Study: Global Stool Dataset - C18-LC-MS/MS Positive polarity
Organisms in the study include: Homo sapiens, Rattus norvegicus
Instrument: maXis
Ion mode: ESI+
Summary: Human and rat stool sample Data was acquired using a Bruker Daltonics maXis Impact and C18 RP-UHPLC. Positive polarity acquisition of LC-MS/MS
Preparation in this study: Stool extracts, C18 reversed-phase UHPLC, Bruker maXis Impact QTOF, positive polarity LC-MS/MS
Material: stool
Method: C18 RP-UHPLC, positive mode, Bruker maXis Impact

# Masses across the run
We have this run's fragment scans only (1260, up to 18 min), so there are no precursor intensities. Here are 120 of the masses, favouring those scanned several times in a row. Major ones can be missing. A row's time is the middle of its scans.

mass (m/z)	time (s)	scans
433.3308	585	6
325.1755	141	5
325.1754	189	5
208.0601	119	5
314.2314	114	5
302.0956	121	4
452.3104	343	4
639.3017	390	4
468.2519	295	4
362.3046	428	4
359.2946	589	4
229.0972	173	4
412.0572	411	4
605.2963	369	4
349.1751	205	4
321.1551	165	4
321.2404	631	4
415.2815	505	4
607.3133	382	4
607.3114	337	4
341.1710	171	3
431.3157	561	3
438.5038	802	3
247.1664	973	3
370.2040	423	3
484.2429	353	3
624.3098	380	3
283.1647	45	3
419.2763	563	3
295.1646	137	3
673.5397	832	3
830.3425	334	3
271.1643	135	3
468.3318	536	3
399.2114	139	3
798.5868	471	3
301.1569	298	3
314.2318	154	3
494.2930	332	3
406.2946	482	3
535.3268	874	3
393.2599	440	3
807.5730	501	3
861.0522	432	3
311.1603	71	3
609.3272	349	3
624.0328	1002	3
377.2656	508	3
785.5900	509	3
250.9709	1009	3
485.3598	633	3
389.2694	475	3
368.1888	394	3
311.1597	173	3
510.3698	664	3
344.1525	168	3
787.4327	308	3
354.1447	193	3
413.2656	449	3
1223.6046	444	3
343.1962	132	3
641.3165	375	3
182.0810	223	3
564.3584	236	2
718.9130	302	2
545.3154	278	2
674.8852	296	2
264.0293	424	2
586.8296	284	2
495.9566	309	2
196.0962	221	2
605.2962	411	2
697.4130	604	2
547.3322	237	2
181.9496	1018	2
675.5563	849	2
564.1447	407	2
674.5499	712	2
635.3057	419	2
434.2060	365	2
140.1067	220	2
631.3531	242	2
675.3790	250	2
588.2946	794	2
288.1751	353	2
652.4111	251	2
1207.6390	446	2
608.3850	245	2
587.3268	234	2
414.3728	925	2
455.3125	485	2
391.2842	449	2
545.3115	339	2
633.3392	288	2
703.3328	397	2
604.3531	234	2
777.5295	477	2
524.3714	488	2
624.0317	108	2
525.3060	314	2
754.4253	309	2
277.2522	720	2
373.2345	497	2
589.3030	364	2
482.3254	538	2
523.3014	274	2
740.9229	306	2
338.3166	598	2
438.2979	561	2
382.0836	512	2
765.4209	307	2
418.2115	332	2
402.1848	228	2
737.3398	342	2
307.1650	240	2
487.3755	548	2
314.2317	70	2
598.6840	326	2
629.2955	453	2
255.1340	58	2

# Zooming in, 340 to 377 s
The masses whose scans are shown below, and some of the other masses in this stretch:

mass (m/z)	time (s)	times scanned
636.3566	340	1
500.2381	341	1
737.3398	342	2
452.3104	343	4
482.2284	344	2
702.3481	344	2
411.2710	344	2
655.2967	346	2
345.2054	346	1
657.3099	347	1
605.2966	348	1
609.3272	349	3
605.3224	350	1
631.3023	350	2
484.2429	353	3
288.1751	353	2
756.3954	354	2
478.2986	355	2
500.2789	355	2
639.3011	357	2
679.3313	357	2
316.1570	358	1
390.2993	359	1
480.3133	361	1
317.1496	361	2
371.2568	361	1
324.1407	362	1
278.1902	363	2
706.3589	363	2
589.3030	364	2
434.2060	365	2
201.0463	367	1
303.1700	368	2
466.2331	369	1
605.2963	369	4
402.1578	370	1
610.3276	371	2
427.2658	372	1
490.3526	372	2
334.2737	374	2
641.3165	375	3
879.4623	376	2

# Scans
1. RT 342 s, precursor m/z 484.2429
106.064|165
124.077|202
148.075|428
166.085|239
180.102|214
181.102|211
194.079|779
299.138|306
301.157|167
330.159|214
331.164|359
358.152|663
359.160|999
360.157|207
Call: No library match. No confident formula.

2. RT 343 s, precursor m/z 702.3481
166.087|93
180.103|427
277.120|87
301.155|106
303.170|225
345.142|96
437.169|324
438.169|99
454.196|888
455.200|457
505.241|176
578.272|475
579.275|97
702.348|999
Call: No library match. Tentative formulas, best first: C41H47F3N3O4+ 0.83. The first would be C41H46F3N3O4 as [M+H]+. Under C41H47F3N3O4+: assigned ions: 438.169 C28H24NO4+, 345.142 C16H20F3N2O3+.

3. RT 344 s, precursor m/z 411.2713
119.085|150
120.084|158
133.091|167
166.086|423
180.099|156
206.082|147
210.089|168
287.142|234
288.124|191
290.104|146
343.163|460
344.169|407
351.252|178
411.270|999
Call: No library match. No confident formula. Fragments with one fitting formula: 119.085 C9H11+.

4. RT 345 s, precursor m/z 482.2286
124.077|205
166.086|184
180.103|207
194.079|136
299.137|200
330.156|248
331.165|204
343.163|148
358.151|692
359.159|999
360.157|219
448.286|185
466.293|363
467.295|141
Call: Tentative composition C26H32N3O6+. May be an in-source fragment.
Peak assignments:
  359.159: C19H23N2O5+
  358.151: C19H22N2O5+•
  331.165: C18H23N2O4+
  330.156: C18H22N2O4+•
  299.137: C17H19N2O3+
  166.086: C9H12NO2+

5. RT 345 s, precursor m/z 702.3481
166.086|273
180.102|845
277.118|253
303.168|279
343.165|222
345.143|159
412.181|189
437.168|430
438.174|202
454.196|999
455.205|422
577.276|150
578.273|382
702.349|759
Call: Formula C37H42F3N9O2 ([M+H]+), rings plus double bonds: 20. No structure assigned.
Peak assignments:
  702.349: C37H43F3N9O2+ precursor
  166.086: C9H12NO2+

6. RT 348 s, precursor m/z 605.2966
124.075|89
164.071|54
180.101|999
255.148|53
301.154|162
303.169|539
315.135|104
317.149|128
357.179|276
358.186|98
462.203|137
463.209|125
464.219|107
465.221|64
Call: C33H41N4O7+; most likely C33H40N4O7 as [M+H]+. No structure assigned. Likely class: Tetrapyrroles and derivatives.
Peak assignments:
  464.219: C31H30NO3+
  462.203: C31H28NO3+
  358.186: C17H28NO7+
  357.179: C20H25N2O4+
  317.149: C17H21N2O4+
  315.135: C20H17N3O+•
  303.169: C17H23N2O3+
  301.154: C17H21N2O3+
  255.148: C16H19N2O+
  164.071: C9H10NO2+
  124.075: C7H10NO+

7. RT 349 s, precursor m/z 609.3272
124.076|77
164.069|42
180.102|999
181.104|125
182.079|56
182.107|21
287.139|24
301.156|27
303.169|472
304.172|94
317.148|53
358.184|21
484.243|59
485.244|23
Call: C33H45N4O7+; most likely C33H44N4O7 as [M+H]+. No structure assigned. Likely class: Tetrapyrroles and derivatives.
Peak assignments:
  484.243: C26H34N3O6+
  317.148: C17H21N2O4+
  303.169: C17H23N2O3+
  164.069: C9H10NO2+
  124.076: C7H10NO+

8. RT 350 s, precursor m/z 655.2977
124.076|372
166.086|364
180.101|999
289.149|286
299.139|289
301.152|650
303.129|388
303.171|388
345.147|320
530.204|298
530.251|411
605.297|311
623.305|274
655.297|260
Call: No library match. No confident formula. Fragments with one fitting formula: 166.086 C9H12NO2+.

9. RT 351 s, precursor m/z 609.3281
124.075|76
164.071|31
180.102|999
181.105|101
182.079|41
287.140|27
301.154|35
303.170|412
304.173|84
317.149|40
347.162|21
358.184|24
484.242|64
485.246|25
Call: C33H45N4O7+; most likely C33H44N4O7 as [M+H]+. No structure assigned. Likely class: Tetrapyrroles and derivatives.
Peak assignments:
  484.242: C26H34N3O6+
  303.170: C17H23N2O3+
  124.075: C7H10NO+

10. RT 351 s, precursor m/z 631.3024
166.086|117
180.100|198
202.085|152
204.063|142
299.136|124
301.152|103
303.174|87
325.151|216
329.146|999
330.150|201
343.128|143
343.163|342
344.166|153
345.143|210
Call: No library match. Tentative formulas, best first: C24H47N4O15+ 0.13.

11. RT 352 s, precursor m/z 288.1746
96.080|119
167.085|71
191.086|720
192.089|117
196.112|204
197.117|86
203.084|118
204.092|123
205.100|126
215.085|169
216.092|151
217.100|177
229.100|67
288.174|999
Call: [M+H]+ of C21H21N: Cyproheptadine, CN1CCC(=C2c3ccccc3C=Cc3ccccc32)CC1, or an isomer much like it.
Possible structures for C21H21N [M+H]+ (probability):
  Cyproheptadine, CN1CCC(=C2c3ccccc3C=Cc3ccccc32)CC1 (13%)
  not listed (87%)
Peak assignments:
  288.174: C21H22N+ precursor
  229.100: C18H13+ (C3H9N lost)
  217.100: C17H13+ (C4H9N lost)
  216.092: C17H12+•
  215.085: C17H11+ (C4H11N lost)
  205.100: C16H13+ (C5H9N lost)
  204.092: C16H12+•
  203.084: C16H11+ (C5H11N lost)
  196.112: C14H14N+ (C7H8 lost)
  191.086: C15H11+ (C6H11N lost)
  167.085: C13H11+
  96.080: C6H10N+

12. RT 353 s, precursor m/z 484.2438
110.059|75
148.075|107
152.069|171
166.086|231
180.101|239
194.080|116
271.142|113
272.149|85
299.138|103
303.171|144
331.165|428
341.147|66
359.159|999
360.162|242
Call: C26H34N3O6+; most likely C26H33N3O6 as [M+H]+. No structure assigned. Likely class: Tetrapyrroles and derivatives.
Peak assignments:
  359.159: C19H23N2O5+
  341.147: C19H21N2O4+
  331.165: C18H23N2O4+
  303.171: C20H21N3+•
  299.138: C17H19N2O3+
  272.149: C13H22NO5+
  271.142: C16H19N2O2+
  194.080: C10H12NO3+
  166.086: C9H12NO2+
  152.069: C8H10NO2+
  148.075: C9H10NO+

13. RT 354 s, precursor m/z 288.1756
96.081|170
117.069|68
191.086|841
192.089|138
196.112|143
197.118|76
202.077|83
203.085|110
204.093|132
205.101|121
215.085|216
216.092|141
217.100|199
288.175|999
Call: Neutral formula C21H21N ([M+H]+); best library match Cyproheptadine, SMILES CN1CCC(=C2c3ccccc3C=Cc3ccccc32)CC1.
Peak assignments:
  288.175: C21H22N+ precursor
  217.100: C17H13+ (C4H9N lost)
  216.092: C17H12+•
  215.085: C17H11+ (C4H11N lost)
  205.101: C16H13+ (C5H9N lost)
  204.093: C16H12+•
  203.085: C16H11+ (C5H11N lost)
  196.112: C14H14N+ (C7H8 lost)
  191.086: C15H11+ (C6H11N lost)
  117.069: C9H9+
  96.081: C6H10N+

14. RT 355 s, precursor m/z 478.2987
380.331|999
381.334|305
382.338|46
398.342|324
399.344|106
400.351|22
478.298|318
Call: Tentative composition C27H44NO4S+. Likely class: Steroids and steroid derivatives.
Peak assignments:
  478.298: C27H44NO4S+ precursor
  398.342: C27H44NO+ (SO3 lost)
  380.331: C27H42N+ (H2O4S lost)

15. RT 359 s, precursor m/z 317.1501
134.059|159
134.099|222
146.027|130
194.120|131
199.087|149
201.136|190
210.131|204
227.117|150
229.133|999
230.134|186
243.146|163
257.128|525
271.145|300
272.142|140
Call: Tentative composition C17H21N2O4+. A better scan would help confirm this.

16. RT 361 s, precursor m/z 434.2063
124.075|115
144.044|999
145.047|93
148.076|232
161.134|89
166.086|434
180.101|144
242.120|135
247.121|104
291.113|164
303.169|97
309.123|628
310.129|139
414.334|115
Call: C25H28N3O4+; most likely C25H27N3O4 as [M+H]+. No structure assigned. A better scan would help confirm this.
Peak assignments:
  309.123: C18H17N2O3+
  303.169: C17H23N2O3+
  291.113: C18H15N2O2+
  166.086: C9H12NO2+
  148.076: C9H10NO+
  144.044: C9H6NO+
  124.075: C7H10NO+

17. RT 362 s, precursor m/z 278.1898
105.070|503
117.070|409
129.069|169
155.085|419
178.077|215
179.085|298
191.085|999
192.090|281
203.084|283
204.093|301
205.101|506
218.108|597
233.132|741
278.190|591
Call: Composition C20H24N+; not identified further. Likely class: Dibenzocycloheptenes.
Peak assignments:
  278.190: C20H24N+ precursor
  233.132: C18H17+ (C2H7N lost)
  218.108: C17H14+•
  205.101: C16H13+ (C4H11N lost)
  204.093: C16H12+•
  191.085: C15H11+ (C5H13N lost)
  179.085: C14H11+ (C6H13N lost)
  178.077: C14H10+•
  155.085: C12H11+
  129.069: C10H9+
  117.070: C9H9+
  105.070: C8H9+

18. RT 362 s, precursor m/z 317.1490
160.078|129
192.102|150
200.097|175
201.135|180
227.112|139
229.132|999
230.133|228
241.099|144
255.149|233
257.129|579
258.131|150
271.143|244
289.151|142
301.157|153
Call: C17H21N2O4+; most likely C17H20N2O4 as [M+H]+. No structure assigned.

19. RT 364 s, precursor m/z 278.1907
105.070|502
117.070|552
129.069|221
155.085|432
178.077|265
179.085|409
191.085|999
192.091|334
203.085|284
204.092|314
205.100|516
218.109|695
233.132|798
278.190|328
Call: Composition C20H24N+; not identified further. Likely class: Dibenzocycloheptenes.
Peak assignments:
  278.190: C20H24N+ precursor
  233.132: C18H17+ (C2H7N lost)
  218.109: C17H14+•
  205.100: C16H13+ (C4H11N lost)
  204.092: C16H12+•
  191.085: C15H11+ (C5H13N lost)
  179.085: C14H11+ (C6H13N lost)
  178.077: C14H10+•
  155.085: C12H11+
  129.069: C10H9+
  117.070: C9H9+
  105.070: C8H9+

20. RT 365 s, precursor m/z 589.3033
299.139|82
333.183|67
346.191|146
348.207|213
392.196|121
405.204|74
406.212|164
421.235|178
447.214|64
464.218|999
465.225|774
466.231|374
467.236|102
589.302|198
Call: C33H41N4O6+; most likely C33H40N4O6 as [M+H]+. No structure assigned. Likely class: Tetrapyrroles and derivatives.
Possible structures for C33H40N4O6 [M+H]+ (probability):
  CC=C1C(=CC2=NC(=Cc3[nH]c(CC4NC(=O)C(CC)=C4C)c(C)c3CCC(=O)O)C(CCC(=O)O)=C2C)NC(=O)C1C (in silico) (13%)
  not listed (87%)
Peak assignments:
  589.302: C33H41N4O6+ precursor
  466.231: C26H32N3O5+
  421.235: C27H33O4+
  406.212: C24H28N3O3+
  405.204: C26H29O4+
  392.196: C23H26N3O3+
  348.207: C22H26N3O+
  346.191: C22H24N3O+
  333.183: C23H25O2+
  299.139: C17H19N2O3+

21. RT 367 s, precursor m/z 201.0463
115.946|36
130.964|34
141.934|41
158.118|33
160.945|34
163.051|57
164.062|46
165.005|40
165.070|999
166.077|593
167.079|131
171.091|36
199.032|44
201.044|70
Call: Tentative composition C13H10Cl+. The call may need more than this one scan.
Possible structures for C13H11ClO [M+H-H2O]+ (probability):
  4-Chlorobenzhydrol, OC(c1ccccc1)c1ccc(Cl)cc1 (29%)
  (2-chlorophenyl)(phenyl)methanol, OC(c1ccccc1)c1ccccc1Cl (16%)
  not listed (55%)
Peak assignments:
  201.044: C13H10Cl+ precursor
  166.077: C13H10+•
  165.070: C13H9+ (HCl lost)

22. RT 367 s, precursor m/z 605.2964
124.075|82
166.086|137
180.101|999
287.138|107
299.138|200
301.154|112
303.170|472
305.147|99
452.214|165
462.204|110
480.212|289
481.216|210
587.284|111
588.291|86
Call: C33H41N4O7+; most likely C33H40N4O7 as [M+H]+. No structure assigned. Likely class: Tetrapyrroles and derivatives. A better scan would help confirm this.
Peak assignments:
  587.284: C33H39N4O6+ (H2O lost)
  480.212: C26H30N3O6+
  462.204: C31H28NO3+
  303.170: C17H23N2O3+
  301.154: C17H21N2O3+
  299.138: C17H19N2O3+
  287.138: C16H19N2O3+
  166.086: C9H12NO2+
  124.075: C7H10NO+

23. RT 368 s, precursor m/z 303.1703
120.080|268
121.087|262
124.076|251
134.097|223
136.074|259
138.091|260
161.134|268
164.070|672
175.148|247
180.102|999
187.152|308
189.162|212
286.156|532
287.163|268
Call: Tentative composition C17H23N2O3+.

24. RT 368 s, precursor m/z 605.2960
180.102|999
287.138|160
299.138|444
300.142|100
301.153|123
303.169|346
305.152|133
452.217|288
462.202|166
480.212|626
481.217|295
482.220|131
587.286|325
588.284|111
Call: C33H41N4O7+; most likely C33H40N4O7 as [M+H]+. No structure assigned. Likely class: Tetrapyrroles and derivatives.
Peak assignments:
  587.286: C33H39N4O6+ (H2O lost)
  480.212: C26H30N3O6+
  462.202: C26H28N3O5+
  452.217: C25H30N3O5+
  303.169: C17H23N2O3+
  301.153: C17H21N2O3+
  299.138: C17H19N2O3+
  287.138: C16H19N2O3+

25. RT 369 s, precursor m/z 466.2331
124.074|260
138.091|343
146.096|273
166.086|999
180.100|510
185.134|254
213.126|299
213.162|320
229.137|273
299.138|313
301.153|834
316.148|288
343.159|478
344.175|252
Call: Tentative composition C26H32N3O5+.
Possible structures for C26H31N3O5 [M+H]+ (probability):
  COC(=O)C(Cc1ccccc1)NC(=O)C(Cc1c[nH]c2ccccc12)NC(=O)OC(C)(C)C (8%)
  Cc1cc(C(C(=O)N2CC(O)CC2C(=O)CCc2ccc(-c3ocnc3C)cc2)C(C)C)on1 (6%)
  not listed (86%)
Peak assignments:
  344.175: C22H22N3O+
  301.153: C17H21N2O3+
  299.138: C17H19N2O3+
  213.126: C13H15N3+•
  166.086: C9H12NO2+
  146.096: C10H12N+
  138.091: C8H12NO+

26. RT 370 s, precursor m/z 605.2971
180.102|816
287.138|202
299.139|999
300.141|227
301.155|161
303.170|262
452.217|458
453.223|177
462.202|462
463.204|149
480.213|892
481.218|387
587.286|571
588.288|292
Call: C33H41N4O7+; most likely C33H40N4O7 as [M+H]+. No structure assigned. Likely class: Tetrapyrroles and derivatives.
Peak assignments:
  587.286: C33H39N4O6+ (H2O lost)
  462.202: C26H28N3O5+
  452.217: C25H30N3O5+
  303.170: C17H23N2O3+
  301.155: C17H21N2O3+
  299.139: C17H19N2O3+
  287.138: C16H19N2O3+

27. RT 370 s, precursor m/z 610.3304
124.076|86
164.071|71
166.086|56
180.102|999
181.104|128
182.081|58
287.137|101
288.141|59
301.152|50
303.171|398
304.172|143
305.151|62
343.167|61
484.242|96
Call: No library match. No confident formula. Fragments with one fitting formula: 166.086 C9H12NO2+, 124.076 C7H10NO+.

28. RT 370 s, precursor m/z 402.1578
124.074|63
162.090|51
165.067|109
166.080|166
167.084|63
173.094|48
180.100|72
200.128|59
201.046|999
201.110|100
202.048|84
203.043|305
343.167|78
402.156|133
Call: C21H25ClN3O3+; most likely C21H24ClN3O3 as [M+H]+. No structure assigned.
Possible structures for C21H24ClN3O3 [M+H]+ (probability):
  O=C(O)CNC(=O)CN1CCN(C(c2ccccc2)c2ccc(Cl)cc2)CC1 (in silico) (18%)
  not listed (82%)
Peak assignments:
  402.156: C21H25ClN3O3+ precursor
  201.046: C13H10Cl+
  200.128: C10H18NO3+
  165.067: C7H14ClO2+

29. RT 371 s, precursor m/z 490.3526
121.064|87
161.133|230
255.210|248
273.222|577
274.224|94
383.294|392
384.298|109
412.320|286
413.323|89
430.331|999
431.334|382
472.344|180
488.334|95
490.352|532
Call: C29H48NO5+; most likely C29H47NO5 as [M+H]+. No structure assigned. Likely class: Steroids and steroid derivatives.
Possible structures for C29H47NO5 [M+H]+ (probability):
  CC(=O)OC1CC(CO)CNC12OC1CC3C4CCC5CC(O)CCC5(C)C4CCC3(C)C1C2C (in silico) (15%)
  CC(=O)OC1CCC2(C)C(CCC3C2CCC2(C)C3CC3OC4(NCC(CO)CC4O)C(C)C32)C1 (in silico) (3%)
  not listed (82%)
Peak assignments:
  490.352: C29H48NO5+ precursor
  430.331: C27H44NO3+ (C2H4O2 lost)
  412.320: C27H42NO2+ (C2H6O3 lost)
  383.294: C26H39O2+
  273.222: C19H29O+
  255.210: C19H27+
  161.133: C12H17+
  121.064: C8H9O+

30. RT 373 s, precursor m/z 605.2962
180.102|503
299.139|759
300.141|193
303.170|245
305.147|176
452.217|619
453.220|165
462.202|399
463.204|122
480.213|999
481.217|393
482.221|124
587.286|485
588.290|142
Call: C33H41N4O7+; most likely C33H40N4O7 as [M+H]+. No structure assigned. Likely class: Tetrapyrroles and derivatives.
Peak assignments:
  587.286: C33H39N4O6+ (H2O lost)
  480.213: C26H30N3O6+
  462.202: C26H28N3O5+
  452.217: C25H30N3O5+
  305.147: C16H21N2O4+
  303.170: C17H23N2O3+
  299.139: C17H19N2O3+

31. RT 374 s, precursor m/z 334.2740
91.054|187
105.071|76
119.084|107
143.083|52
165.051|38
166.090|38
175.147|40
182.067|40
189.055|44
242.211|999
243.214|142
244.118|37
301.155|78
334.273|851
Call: Composition C21H36NO2+; not identified further.
Peak assignments:
  334.273: C21H36NO2+ precursor
  242.211: C14H28NO2+ (C7H8 lost)
  175.147: C13H19+
  91.054: C7H7+

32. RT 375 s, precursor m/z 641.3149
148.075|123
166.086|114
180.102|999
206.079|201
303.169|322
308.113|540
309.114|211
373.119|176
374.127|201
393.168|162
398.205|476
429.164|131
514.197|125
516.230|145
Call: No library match. No confident formula. Fragments with one fitting formula: 166.086 C9H12NO2+.

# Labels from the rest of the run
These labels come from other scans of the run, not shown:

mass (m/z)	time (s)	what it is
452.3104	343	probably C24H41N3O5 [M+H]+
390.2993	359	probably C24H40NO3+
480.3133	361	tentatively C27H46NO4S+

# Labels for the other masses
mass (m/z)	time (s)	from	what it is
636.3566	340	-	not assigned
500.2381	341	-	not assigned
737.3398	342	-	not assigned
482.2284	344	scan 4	tentatively C26H32N3O6+
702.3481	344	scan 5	probably C37H42F3N9O2 [M+H]+
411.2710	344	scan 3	not assigned
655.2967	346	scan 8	not assigned
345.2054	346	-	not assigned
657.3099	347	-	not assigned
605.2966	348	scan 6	probably C33H40N4O7 [M+H]+
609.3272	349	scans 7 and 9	probably C33H44N4O7 [M+H]+
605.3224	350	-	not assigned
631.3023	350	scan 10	not assigned
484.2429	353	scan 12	probably C26H33N3O6 [M+H]+
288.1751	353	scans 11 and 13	Cyproheptadine or an isomer, C21H21N [M+H]+
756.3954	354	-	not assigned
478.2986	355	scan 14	tentatively C27H44NO4S+
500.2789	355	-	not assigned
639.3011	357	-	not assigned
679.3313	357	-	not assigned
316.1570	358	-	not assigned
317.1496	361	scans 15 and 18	probably C17H20N2O4 [M+H]+
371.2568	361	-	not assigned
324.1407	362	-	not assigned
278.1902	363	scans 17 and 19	C20H24N+
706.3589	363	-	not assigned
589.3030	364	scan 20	probably C33H40N4O6 [M+H]+
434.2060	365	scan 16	probably C25H27N3O4 [M+H]+
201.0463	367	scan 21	tentatively C13H10Cl+
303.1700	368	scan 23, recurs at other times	tentatively C17H23N2O3+ (perhaps background, or a peak's tail)
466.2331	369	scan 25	tentatively C26H32N3O5+
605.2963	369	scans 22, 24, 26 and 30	probably C33H40N4O7 [M+H]+
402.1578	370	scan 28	probably C21H24ClN3O3 [M+H]+
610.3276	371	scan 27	not assigned
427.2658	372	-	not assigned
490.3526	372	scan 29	probably C29H47NO5 [M+H]+
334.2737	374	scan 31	C21H36NO2+
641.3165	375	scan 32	not assigned
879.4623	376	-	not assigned